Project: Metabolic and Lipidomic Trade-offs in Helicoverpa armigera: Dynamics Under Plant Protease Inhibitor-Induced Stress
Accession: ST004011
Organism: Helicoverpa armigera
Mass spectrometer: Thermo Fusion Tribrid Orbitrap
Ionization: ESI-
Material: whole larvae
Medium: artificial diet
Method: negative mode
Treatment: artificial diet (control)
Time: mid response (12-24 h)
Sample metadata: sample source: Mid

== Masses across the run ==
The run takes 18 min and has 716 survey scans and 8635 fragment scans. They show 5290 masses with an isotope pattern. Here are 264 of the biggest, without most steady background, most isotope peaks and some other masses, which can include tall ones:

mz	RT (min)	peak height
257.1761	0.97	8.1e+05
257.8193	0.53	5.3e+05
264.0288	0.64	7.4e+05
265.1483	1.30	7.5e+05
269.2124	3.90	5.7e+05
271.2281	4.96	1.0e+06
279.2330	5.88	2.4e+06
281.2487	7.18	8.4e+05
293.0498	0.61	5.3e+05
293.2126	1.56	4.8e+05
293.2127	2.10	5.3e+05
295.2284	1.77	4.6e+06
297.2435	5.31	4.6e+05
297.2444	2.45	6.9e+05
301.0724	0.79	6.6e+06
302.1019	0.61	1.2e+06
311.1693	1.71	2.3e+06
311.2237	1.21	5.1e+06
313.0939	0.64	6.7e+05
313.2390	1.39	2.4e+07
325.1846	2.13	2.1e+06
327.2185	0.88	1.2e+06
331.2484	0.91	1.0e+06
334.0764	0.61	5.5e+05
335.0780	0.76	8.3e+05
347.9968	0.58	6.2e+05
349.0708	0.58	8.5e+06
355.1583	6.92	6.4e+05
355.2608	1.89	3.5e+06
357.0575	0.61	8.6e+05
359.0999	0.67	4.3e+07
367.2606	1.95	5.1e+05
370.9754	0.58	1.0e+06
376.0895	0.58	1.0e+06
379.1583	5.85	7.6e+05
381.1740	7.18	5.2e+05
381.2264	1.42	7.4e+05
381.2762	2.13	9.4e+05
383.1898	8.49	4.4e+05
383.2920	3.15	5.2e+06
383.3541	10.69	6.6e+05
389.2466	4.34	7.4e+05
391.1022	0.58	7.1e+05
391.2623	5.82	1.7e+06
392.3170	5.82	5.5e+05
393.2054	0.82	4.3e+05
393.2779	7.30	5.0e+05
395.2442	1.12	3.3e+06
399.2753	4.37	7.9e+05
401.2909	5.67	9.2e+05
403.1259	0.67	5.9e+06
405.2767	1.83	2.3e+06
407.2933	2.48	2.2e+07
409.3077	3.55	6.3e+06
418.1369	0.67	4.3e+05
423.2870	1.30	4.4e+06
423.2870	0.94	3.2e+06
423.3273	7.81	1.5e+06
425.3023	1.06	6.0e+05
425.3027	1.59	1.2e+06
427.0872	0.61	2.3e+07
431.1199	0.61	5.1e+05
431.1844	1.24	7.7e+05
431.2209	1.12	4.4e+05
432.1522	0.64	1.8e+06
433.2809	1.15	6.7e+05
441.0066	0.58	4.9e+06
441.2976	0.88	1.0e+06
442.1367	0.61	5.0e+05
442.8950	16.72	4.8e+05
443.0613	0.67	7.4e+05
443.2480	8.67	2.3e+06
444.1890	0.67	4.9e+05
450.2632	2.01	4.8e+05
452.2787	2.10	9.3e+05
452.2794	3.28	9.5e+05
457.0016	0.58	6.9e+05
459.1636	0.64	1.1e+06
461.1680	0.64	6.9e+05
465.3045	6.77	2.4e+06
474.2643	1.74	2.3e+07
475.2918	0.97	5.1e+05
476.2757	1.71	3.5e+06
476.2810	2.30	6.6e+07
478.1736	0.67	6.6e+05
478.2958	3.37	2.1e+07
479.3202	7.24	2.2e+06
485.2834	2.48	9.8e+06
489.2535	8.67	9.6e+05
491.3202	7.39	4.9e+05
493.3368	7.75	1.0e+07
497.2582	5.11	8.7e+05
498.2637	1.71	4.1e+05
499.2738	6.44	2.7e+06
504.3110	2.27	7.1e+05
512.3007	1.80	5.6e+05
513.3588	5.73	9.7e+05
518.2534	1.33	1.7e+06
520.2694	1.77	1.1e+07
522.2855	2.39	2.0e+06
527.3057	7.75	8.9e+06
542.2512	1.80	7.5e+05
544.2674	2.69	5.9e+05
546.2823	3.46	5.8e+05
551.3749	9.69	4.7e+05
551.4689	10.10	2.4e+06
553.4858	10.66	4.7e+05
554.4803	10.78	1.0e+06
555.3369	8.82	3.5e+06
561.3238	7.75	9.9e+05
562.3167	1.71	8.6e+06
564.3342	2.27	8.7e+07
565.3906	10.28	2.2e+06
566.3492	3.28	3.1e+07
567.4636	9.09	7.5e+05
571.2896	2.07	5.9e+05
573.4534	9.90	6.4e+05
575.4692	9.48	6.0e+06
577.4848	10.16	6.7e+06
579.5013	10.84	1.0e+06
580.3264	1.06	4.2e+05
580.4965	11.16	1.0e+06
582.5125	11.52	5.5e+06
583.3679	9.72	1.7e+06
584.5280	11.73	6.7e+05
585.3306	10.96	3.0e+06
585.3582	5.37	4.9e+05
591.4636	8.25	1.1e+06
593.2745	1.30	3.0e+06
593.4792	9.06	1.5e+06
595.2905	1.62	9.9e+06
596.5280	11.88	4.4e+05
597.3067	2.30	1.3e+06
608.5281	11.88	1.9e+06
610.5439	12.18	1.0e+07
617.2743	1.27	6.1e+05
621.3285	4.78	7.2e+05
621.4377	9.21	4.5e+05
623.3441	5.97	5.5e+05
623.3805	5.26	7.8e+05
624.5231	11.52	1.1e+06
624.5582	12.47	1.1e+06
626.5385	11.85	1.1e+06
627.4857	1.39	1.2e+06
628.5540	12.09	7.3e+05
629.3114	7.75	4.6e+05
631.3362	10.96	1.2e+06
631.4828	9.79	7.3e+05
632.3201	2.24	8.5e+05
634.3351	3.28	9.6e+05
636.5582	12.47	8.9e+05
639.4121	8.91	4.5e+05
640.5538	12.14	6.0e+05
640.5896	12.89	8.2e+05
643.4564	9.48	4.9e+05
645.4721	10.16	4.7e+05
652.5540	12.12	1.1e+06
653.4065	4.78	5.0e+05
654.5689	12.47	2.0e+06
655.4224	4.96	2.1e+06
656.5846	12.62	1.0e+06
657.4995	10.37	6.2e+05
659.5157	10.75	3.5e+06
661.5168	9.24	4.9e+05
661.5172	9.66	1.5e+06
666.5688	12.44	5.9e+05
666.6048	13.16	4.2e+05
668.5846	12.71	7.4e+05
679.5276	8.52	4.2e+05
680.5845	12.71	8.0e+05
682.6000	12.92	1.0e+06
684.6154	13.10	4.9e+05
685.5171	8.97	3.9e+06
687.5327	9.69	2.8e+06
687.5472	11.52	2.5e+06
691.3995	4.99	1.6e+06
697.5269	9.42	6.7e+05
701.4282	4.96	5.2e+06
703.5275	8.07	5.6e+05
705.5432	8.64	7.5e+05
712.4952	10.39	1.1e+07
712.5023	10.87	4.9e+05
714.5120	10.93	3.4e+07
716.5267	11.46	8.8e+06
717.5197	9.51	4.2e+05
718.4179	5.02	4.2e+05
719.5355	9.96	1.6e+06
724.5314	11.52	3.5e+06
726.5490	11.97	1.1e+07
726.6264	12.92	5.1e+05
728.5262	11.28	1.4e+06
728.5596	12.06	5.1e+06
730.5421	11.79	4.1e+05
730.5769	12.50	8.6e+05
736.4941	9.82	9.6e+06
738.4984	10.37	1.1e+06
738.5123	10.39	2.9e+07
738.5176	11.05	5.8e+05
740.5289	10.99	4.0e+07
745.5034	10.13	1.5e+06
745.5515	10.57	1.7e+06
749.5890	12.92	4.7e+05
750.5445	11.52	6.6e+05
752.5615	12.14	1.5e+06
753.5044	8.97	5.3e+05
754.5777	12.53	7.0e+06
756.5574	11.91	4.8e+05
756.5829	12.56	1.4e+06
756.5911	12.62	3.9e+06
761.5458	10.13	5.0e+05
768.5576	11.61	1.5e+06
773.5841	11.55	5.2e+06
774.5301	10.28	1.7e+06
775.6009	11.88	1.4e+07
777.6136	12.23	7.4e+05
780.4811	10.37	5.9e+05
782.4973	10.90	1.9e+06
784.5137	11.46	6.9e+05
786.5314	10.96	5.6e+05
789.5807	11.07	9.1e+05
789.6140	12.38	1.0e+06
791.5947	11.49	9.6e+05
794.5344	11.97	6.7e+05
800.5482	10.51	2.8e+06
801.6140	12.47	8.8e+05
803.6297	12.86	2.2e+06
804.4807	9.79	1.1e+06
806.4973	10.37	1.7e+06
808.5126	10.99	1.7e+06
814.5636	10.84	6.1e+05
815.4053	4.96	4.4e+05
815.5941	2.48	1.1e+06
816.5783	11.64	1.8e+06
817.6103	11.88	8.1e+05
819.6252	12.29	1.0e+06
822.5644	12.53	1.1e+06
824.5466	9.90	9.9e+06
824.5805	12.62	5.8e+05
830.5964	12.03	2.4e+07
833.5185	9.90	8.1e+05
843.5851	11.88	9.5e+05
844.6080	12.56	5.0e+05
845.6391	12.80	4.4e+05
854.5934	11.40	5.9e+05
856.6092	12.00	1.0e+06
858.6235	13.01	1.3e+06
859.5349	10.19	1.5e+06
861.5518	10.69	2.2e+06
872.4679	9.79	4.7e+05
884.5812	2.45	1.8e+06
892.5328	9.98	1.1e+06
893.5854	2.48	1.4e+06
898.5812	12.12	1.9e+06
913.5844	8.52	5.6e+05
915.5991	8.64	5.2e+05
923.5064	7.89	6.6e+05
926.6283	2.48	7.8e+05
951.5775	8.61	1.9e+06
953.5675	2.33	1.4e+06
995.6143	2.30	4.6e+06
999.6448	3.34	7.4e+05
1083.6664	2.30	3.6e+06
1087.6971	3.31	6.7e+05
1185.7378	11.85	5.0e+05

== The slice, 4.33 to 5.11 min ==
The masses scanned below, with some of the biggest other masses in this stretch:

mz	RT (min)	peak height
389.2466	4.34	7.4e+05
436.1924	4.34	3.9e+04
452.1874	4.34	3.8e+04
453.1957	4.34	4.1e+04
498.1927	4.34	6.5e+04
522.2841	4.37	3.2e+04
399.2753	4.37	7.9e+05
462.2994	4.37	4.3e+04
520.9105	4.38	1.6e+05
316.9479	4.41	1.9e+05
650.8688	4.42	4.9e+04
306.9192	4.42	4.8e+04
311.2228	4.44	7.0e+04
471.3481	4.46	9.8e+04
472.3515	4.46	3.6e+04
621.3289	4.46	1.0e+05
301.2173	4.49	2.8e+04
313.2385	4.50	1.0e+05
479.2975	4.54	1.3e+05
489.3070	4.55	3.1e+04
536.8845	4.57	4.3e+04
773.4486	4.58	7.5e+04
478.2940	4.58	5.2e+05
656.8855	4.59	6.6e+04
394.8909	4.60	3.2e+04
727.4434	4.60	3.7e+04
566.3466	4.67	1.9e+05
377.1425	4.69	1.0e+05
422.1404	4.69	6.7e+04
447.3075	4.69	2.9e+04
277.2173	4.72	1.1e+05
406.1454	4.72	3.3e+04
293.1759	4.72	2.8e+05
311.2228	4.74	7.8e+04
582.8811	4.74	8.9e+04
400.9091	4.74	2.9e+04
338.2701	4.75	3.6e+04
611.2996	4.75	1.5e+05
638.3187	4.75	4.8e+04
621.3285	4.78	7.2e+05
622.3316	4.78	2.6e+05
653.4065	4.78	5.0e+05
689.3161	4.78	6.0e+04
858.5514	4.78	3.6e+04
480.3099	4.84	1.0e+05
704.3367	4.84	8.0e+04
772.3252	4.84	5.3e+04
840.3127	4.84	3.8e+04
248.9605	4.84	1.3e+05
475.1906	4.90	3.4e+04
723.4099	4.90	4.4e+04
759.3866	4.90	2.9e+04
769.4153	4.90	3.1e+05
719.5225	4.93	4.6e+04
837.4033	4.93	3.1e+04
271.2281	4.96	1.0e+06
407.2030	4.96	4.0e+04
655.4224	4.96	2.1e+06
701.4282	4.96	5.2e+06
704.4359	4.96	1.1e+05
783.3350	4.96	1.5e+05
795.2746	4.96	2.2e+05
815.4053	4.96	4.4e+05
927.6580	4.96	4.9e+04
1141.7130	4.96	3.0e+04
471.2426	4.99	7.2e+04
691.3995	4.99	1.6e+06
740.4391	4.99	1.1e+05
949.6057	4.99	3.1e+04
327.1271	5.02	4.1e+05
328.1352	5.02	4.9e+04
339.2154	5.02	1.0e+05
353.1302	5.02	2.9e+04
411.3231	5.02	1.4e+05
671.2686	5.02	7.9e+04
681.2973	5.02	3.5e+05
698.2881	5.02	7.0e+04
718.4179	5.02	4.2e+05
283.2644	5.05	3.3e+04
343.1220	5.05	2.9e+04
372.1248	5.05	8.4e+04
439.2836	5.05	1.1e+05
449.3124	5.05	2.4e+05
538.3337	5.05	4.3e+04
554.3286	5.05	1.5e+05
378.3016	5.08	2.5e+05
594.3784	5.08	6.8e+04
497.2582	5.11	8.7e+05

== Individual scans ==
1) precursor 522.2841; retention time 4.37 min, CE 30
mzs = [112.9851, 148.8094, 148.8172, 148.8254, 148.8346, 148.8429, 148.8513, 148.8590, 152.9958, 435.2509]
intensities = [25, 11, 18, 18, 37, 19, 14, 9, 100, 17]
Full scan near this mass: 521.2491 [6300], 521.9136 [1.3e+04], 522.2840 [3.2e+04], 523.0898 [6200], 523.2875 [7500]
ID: Ion formula C24H45NO9P-; adduct and structure open. Much of the strong signal is not assigned to this ion.

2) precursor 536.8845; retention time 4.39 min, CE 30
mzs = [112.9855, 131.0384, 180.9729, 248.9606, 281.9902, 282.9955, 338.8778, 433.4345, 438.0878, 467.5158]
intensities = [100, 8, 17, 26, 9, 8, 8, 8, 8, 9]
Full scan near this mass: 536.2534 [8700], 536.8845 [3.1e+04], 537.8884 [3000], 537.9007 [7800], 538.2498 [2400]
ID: Likely inorganic or metal-containing ion.

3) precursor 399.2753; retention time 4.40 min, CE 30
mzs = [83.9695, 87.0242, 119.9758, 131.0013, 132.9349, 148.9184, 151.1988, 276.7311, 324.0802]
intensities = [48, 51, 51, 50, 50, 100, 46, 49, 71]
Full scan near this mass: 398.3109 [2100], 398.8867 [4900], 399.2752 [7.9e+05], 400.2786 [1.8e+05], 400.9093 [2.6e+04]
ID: Ion formula probably C22H39O6-. Much of the strong signal is not assigned to this ion.

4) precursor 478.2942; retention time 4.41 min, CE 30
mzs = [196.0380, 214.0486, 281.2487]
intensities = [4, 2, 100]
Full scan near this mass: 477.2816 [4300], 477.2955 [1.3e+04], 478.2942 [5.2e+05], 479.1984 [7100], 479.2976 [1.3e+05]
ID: A weak lead: LPE 18:1, C23H46NO7P, [M-H]-.
Peak formulas, by exact mass:
  m/z 196.0380 C5H11NO5P-
  m/z 281.2487 C18H33O2-

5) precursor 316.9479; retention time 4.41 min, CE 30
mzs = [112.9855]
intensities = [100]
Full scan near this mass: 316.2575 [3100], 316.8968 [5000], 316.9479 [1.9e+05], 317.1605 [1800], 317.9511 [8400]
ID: Likely inorganic or metal-containing ion. This scan alone may not settle the call.

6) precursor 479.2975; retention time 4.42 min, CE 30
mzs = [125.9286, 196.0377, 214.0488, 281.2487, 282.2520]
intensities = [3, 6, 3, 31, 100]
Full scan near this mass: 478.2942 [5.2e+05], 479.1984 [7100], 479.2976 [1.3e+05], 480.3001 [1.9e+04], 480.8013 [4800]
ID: Ion formula C23H45NO7P-; adduct and structure open. The selected precursor is its M+1 isotope peak.

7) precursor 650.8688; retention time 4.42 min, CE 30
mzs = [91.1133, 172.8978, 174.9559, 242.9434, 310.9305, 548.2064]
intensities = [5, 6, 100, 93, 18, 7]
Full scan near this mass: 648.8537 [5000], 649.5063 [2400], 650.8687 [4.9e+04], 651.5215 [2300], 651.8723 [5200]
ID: Likely inorganic or metal-containing ion. This scan alone may not settle the call.

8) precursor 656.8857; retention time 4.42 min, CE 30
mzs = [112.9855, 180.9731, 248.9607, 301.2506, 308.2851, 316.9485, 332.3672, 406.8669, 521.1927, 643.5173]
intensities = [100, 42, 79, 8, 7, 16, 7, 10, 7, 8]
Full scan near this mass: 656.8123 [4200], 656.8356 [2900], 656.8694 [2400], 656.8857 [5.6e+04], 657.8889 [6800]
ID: Likely inorganic or metal-containing ion.

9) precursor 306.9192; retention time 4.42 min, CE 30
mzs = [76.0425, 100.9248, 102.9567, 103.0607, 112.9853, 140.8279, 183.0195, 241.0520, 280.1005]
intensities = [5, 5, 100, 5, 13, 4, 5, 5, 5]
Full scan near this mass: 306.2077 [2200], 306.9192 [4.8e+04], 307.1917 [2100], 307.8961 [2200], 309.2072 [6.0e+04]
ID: Likely inorganic or metal-containing ion.

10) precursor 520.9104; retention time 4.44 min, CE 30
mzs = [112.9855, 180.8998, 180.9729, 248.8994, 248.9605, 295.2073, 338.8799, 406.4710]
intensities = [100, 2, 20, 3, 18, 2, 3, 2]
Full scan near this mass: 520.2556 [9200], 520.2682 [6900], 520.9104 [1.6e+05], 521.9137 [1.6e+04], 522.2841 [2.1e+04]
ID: Likely inorganic or metal-containing ion.

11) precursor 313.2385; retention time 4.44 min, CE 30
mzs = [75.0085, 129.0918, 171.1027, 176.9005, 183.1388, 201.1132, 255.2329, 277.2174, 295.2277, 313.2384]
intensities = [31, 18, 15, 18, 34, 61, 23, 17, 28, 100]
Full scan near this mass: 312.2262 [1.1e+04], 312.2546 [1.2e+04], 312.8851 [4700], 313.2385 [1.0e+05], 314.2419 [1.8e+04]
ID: Likely the lipid FA 18:1;O2 (C18H34O4, [M-H]-).
Peak formulas, by exact mass:
  m/z 75.0085 C2H3O3-
  m/z 129.0918 C7H13O2-
  m/z 171.1027 C9H15O3-
  m/z 183.1388 C11H19O2-
  m/z 201.1132 C10H17O4-
  m/z 255.2329 C16H31O2- loss of C2H2O2
  m/z 277.2174 C18H29O2- loss of 2 H2O
  m/z 295.2277 C18H31O3- loss of H2O
  m/z 313.2384 C18H33O4- (precursor)

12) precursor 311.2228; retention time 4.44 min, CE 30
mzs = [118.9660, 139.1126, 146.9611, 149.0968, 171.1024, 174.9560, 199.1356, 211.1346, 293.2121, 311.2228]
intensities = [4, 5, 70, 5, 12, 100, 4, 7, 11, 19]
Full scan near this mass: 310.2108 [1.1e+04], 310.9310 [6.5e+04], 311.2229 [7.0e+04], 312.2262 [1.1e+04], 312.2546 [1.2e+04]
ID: Ion formula probably C18H31O4-. Much of the strong signal is not assigned to this ion. The spectrum may be mixed.

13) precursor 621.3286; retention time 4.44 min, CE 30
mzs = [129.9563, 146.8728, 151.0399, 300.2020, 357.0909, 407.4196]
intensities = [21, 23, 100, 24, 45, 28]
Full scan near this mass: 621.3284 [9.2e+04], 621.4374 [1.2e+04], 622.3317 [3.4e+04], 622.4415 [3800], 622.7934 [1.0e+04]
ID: Ion formula probably C33H49O11-. Much of the strong signal is not assigned to this ion.

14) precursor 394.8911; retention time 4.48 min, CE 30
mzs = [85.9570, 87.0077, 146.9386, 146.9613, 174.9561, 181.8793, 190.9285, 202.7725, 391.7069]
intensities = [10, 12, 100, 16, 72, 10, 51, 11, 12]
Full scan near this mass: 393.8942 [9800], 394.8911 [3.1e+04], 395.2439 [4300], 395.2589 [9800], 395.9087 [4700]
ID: Likely inorganic or metal-containing ion.

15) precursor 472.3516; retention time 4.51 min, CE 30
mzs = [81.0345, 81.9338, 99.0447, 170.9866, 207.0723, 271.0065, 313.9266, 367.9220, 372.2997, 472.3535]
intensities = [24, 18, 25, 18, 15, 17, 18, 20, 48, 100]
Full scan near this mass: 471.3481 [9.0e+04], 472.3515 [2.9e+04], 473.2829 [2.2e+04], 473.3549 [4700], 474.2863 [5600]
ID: Ion formula C30H47O4-; adduct and structure open. The selected precursor is its M+1 isotope peak.

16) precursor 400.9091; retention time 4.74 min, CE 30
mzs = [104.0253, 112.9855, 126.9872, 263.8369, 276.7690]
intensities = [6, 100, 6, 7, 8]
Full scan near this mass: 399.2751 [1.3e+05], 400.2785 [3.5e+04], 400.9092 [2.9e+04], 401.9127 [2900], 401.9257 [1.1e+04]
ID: Likely inorganic or metal-containing ion.

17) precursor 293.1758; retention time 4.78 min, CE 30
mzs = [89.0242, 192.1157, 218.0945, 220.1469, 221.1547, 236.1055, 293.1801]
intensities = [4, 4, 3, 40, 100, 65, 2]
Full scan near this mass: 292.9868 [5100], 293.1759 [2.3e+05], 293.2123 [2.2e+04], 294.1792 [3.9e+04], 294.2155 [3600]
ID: Formula only (level 4): ion C17H25O4-; adduct uncertain.
Peak formulas, by exact mass:
  m/z 89.0242 C3H5O3-
  m/z 220.1469 C14H20O2-•
  m/z 221.1547 C14H21O2- loss of C3H4O2
  m/z 236.1055 C13H16O4-•

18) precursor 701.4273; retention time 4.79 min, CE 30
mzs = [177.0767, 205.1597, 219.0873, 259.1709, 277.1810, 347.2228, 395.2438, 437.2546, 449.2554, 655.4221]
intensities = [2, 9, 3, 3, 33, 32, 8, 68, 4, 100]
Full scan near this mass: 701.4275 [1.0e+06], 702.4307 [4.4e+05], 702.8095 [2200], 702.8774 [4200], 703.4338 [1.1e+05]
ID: Ion formula C40H61O10-; adduct and structure open.
Peak formulas, by exact mass:
  m/z 205.1597 C14H21O-
  m/z 277.1810 C17H25O3-
  m/z 347.2228 C21H31O4-
  m/z 395.2438 C22H35O6-
  m/z 437.2546 C24H37O7-
  m/z 449.2554 C25H37O7-
  m/z 655.4221 C39H59O8- loss of CH2O2

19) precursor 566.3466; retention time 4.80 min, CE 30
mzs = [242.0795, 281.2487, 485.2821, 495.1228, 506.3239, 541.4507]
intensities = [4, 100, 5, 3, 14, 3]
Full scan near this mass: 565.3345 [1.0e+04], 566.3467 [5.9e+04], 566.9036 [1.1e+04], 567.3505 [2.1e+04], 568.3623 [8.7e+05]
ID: lysophosphatidylcholine; LPC 18:1; C26H52NO7P; [M+HCOO]-.
Peak formulas, by exact mass:
  m/z 242.0795 C7H17NO6P-
  m/z 281.2487 C18H33O2-
  m/z 506.3239 C25H49NO7P- loss of C2H4O2

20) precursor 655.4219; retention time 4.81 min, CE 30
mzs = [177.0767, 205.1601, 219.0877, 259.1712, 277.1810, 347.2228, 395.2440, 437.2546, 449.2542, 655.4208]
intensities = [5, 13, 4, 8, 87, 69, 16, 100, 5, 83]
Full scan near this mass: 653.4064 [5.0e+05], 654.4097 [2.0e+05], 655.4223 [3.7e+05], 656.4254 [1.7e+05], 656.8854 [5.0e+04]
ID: Elutes with scan 18, and the two masses fit one molecule, C39H60O8, as [M+HCOO]- there and [M-H]- here. The ion is then C39H59O8-.
Candidates for C39H60O8 [M-H]-, with the chance of each:
  CC(C)(C)c1cc(CCC(=O)OCC(CO)(CO)COC(=O)CCc2cc(C(C)(C)C)c(O)c(C(C)(C)C)c2)cc(C(C)(C)C)c1O: 0.55
  not listed: 0.45
Peak formulas, by exact mass:
  m/z 177.0767 C7H13O5-
  m/z 205.1601 C14H21O-
  m/z 259.1712 C17H23O2-
  m/z 277.1810 C17H25O3-
  m/z 347.2228 C21H31O4-
  m/z 395.2440 C22H35O6-
  m/z 437.2546 C24H37O7-
  m/z 449.2542 C25H37O7-
  m/z 655.4208 C39H59O8- (precursor)

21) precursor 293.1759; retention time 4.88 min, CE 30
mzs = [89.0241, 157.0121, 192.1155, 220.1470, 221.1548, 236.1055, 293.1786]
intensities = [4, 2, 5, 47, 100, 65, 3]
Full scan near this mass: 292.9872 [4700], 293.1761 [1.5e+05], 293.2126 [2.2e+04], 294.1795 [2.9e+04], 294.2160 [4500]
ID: Level 4: C17H25O4-.
Peak formulas, by exact mass:
  m/z 220.1470 C14H20O2-•
  m/z 221.1548 C14H21O2- loss of C3H4O2
  m/z 236.1055 C13H16O4-•
  m/z 293.1786 C17H25O4- (precursor)

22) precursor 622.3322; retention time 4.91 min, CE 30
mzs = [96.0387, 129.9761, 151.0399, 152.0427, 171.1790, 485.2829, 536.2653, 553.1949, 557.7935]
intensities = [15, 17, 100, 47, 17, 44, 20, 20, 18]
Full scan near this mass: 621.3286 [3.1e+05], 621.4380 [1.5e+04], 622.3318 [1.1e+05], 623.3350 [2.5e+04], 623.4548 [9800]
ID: Ion formula probably C33H49O11-. The selected precursor is its M+1 isotope peak.

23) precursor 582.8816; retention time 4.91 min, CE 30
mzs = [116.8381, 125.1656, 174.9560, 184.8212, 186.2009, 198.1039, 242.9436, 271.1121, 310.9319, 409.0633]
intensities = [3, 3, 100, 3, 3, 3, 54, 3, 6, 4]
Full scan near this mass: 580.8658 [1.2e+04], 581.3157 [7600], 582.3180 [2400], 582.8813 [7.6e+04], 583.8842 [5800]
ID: Likely inorganic or metal-containing ion.

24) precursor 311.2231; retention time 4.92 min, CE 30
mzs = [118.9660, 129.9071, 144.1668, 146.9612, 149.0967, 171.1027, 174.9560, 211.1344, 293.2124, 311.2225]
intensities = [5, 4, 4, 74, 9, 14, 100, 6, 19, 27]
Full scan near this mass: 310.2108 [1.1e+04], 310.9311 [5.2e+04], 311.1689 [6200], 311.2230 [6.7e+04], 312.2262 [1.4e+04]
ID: Ion formula probably C18H31O4-. Much of the strong signal is not assigned to this ion.

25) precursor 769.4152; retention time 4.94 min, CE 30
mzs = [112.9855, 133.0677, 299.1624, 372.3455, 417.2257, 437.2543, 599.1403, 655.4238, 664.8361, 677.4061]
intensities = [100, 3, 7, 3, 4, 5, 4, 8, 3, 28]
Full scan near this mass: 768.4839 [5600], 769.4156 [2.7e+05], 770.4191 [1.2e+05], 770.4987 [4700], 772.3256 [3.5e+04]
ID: Appears at about the same time as scan 20, and the two masses fit one molecule, C39H60O8, as [M-H]- there and [M+CF3COO]- here. That would make the ion C41H60F3O10-.
Peak formulas, by exact mass:
  m/z 112.9855 C2F3O2-

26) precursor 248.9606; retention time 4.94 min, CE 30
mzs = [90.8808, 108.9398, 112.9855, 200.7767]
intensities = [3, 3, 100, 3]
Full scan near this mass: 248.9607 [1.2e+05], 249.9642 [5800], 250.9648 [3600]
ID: Likely inorganic or metal-containing ion.

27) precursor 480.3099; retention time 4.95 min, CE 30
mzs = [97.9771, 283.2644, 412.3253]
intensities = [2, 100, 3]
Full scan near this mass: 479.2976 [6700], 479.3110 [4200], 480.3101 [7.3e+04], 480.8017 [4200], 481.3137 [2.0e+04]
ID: Likely the lipid LPE 18:0 (C23H48NO7P, [M-H]-).
Peak formulas, by exact mass:
  m/z 283.2644 C18H35O2-

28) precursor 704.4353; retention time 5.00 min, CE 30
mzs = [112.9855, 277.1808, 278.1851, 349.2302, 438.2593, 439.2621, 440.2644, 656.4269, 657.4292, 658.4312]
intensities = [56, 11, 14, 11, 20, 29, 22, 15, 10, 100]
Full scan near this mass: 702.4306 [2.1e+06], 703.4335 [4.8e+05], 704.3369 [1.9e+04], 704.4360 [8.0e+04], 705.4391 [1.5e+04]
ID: Neutral losses: CH2O2 to 658.4312. Formula: undetermined. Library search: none.

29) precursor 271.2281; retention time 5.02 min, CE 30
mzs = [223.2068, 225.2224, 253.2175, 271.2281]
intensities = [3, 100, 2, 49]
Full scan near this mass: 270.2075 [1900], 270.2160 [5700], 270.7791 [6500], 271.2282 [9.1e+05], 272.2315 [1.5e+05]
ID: Ion formula C16H31O3-; adduct and structure open.
Peak formulas, by exact mass:
  m/z 225.2224 C15H29O- loss of CH2O2
  m/z 271.2281 C16H31O3- (precursor)

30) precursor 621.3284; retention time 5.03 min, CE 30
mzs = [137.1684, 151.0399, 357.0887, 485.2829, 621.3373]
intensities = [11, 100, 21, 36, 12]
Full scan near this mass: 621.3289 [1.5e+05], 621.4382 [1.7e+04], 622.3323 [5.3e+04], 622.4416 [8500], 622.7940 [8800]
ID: Ion formula probably C33H49O11-.
Peak formulas, by exact mass:
  m/z 151.0399 C8H7O3-

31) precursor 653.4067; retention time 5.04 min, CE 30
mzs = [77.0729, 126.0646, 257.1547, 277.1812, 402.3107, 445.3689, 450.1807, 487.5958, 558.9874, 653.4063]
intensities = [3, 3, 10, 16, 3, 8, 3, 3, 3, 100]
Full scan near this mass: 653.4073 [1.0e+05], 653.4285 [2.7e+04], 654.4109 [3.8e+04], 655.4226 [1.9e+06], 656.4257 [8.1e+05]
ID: C39H57O8-; most likely C39H58O8 as [M-H]-. No structure assigned. This scan alone may not settle the call.
Candidates for C39H58O8 [M-H]-, with the chance of each:
  CC(C)(C)c1cc(C=CC(=O)OCC(CO)(CO)COC(=O)CCc2cc(C(C)(C)C)c(O)c(C(C)(C)C)c2)cc(C(C)(C)C)c1O (in silico): 0.15
  not listed: 0.85
Peak formulas, by exact mass:
  m/z 257.1547 C17H21O2-
  m/z 277.1812 C17H25O3-
  m/z 445.3689 C29H49O3-
  m/z 653.4063 C39H57O8- (precursor)

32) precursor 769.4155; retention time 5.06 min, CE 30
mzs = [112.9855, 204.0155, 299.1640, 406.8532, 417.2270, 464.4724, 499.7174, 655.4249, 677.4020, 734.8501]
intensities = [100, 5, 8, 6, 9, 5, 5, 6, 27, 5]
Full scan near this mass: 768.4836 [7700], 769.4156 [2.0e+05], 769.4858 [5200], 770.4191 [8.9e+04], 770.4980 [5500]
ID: This mass peaks at the same time as that of scan 20, and together they fit one molecule, C39H60O8, as [M-H]- there and [M+CF3COO]- here. So this ion is probably C41H60F3O10-.
Peak formulas, by exact mass:
  m/z 112.9855 C2F3O2-
  m/z 677.4020 C39H56F3O6- loss of C2H4O4

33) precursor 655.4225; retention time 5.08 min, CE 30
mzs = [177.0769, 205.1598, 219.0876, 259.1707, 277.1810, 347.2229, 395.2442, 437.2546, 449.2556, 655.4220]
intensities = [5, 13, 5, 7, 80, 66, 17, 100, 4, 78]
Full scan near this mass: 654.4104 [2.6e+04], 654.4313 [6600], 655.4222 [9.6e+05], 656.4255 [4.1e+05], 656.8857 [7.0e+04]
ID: This mass peaks at the same time as that of scan 18, and together they fit one molecule, C39H60O8, as [M+HCOO]- there and [M-H]- here. So this ion is probably C39H59O8-.
Peak formulas, by exact mass:
  m/z 177.0769 C7H13O5-
  m/z 205.1598 C14H21O-
  m/z 219.0876 C9H15O6-
  m/z 259.1707 C17H23O2-
  m/z 277.1810 C17H25O3-
  m/z 347.2229 C21H31O4-
  m/z 395.2442 C22H35O6-
  m/z 437.2546 C24H37O7-
  m/z 449.2556 C25H37O7-
  m/z 655.4220 C39H59O8- (precursor)

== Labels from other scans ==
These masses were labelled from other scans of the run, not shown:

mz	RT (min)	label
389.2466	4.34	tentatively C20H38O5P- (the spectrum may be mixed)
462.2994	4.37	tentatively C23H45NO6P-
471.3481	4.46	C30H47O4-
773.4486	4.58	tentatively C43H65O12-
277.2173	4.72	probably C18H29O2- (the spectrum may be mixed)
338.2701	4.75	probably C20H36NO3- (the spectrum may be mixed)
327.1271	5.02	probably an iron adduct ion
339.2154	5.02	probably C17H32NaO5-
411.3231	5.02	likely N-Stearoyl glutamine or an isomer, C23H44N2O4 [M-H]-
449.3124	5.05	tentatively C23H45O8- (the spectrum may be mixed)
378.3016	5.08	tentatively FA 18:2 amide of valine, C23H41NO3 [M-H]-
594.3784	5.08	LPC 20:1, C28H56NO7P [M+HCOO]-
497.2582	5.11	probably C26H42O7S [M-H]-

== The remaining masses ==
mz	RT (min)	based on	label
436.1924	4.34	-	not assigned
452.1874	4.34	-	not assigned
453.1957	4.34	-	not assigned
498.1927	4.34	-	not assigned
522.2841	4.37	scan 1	probably C24H45NO9P- (the spectrum may be mixed)
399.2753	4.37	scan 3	tentatively C22H39O6- (the spectrum may be mixed)
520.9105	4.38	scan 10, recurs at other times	probably an inorganic or metal-containing ion (perhaps background, or a peak's tail)
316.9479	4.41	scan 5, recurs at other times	probably an inorganic or metal-containing ion (perhaps background, or a peak's tail)
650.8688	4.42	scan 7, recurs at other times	probably an inorganic or metal-containing ion (perhaps background, or a peak's tail)
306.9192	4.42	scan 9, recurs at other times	probably an inorganic or metal-containing ion (perhaps background, or a peak's tail)
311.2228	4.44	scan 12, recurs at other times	tentatively C18H31O4- (the spectrum may be mixed) (perhaps background, or a peak's tail)
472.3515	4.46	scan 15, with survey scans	probably an isotope peak of 471.3481
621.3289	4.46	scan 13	tentatively C33H49O11- (the spectrum may be mixed)
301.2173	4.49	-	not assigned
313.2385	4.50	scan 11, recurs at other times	likely FA 18:1;O2, C18H34O4 [M-H]- (perhaps background, or a peak's tail)
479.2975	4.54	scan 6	perhaps an isotope peak of C23H45NO7P-
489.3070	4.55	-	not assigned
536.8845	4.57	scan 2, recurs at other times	probably an inorganic or metal-containing ion (perhaps background, or a peak's tail)
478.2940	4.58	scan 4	tentatively LPE 18:1, C23H46NO7P [M-H]-
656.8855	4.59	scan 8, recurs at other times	probably an inorganic or metal-containing ion (perhaps background, or a peak's tail)
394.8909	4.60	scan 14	probably an inorganic or metal-containing ion
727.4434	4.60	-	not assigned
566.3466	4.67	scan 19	LPC 18:1, C26H52NO7P [M+HCOO]-
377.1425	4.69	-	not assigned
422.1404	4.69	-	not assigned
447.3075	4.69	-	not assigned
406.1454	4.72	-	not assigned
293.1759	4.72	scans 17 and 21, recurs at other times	C17H25O4- (perhaps background, or a peak's tail)
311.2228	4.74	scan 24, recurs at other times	tentatively C18H31O4- (the spectrum may be mixed) (perhaps background, or a peak's tail)
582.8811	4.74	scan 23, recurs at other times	probably an inorganic or metal-containing ion (perhaps background, or a peak's tail)
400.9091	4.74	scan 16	probably an inorganic or metal-containing ion
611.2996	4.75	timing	probably [M+Cl]- of the molecule that gives 621.3285 (tentatively C32H48O9)
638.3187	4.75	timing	probably [M+NO3]- of the molecule that gives 621.3285 (tentatively C32H48O9)
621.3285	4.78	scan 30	tentatively C33H49O11-, which with 611.2996, 638.3187 and 689.3161 fits [M+HCOO]- of C32H48O9
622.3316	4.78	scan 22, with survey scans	probably an isotope peak of 621.3285
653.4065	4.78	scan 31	probably C39H58O8 [M-H]-
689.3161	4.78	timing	probably [M+HCOO+HCOONa]- of the molecule that gives 621.3285 (tentatively C32H48O9)
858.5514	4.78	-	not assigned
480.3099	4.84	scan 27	likely LPE 18:0, C23H48NO7P [M-H]-
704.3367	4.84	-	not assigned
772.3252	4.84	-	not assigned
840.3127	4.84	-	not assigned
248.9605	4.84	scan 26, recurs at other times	probably an inorganic or metal-containing ion (perhaps background, or a peak's tail)
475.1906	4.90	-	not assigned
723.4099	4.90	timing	probably [M-H+HCOONa]- of the molecule that gives 655.4224 (C39H60O8)
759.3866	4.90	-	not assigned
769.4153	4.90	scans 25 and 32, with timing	probably [M+CF3COO]- of the molecule that gives 655.4224 (C39H60O8)
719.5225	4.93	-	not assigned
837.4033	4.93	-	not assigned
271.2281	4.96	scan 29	C16H31O3-
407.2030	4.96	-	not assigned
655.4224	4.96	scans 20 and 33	probably C39H60O8 [M-H]-
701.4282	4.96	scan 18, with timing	probably [M+HCOO]- of the molecule that gives 655.4224 (C39H60O8)
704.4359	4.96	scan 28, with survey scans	probably an isotope peak of 701.4282
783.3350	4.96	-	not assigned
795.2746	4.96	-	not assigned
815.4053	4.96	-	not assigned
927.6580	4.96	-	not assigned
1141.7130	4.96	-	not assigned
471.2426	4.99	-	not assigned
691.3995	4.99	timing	probably [M+Cl]- of the molecule that gives 655.4224 (C39H60O8)
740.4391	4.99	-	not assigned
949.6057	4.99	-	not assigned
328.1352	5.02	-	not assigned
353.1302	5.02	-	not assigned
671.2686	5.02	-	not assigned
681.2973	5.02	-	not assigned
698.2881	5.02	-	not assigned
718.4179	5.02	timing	probably [M+NO3]- of the molecule that gives 655.4224 (C39H60O8)
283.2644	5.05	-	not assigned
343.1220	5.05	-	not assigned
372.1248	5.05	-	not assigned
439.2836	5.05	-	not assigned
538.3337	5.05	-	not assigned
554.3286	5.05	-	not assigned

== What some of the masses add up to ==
- At 4.78 min, 4 masses probably come from one molecule, C32H48O9: 621.3285 [M+HCOO]-, 611.2996 [M+Cl]-, 638.3187 [M+NO3]- and 689.3161 [M+HCOO+HCOONa]-.
- At 4.96 min, 6 masses probably come from one molecule, C39H60O8: 655.4224 [M-H]-, 701.4282 [M+HCOO]-, 691.3995 [M+Cl]-, 718.4179 [M+NO3]-, 723.4099 [M-H+HCOONa]- and 769.4153 [M+CF3COO]-.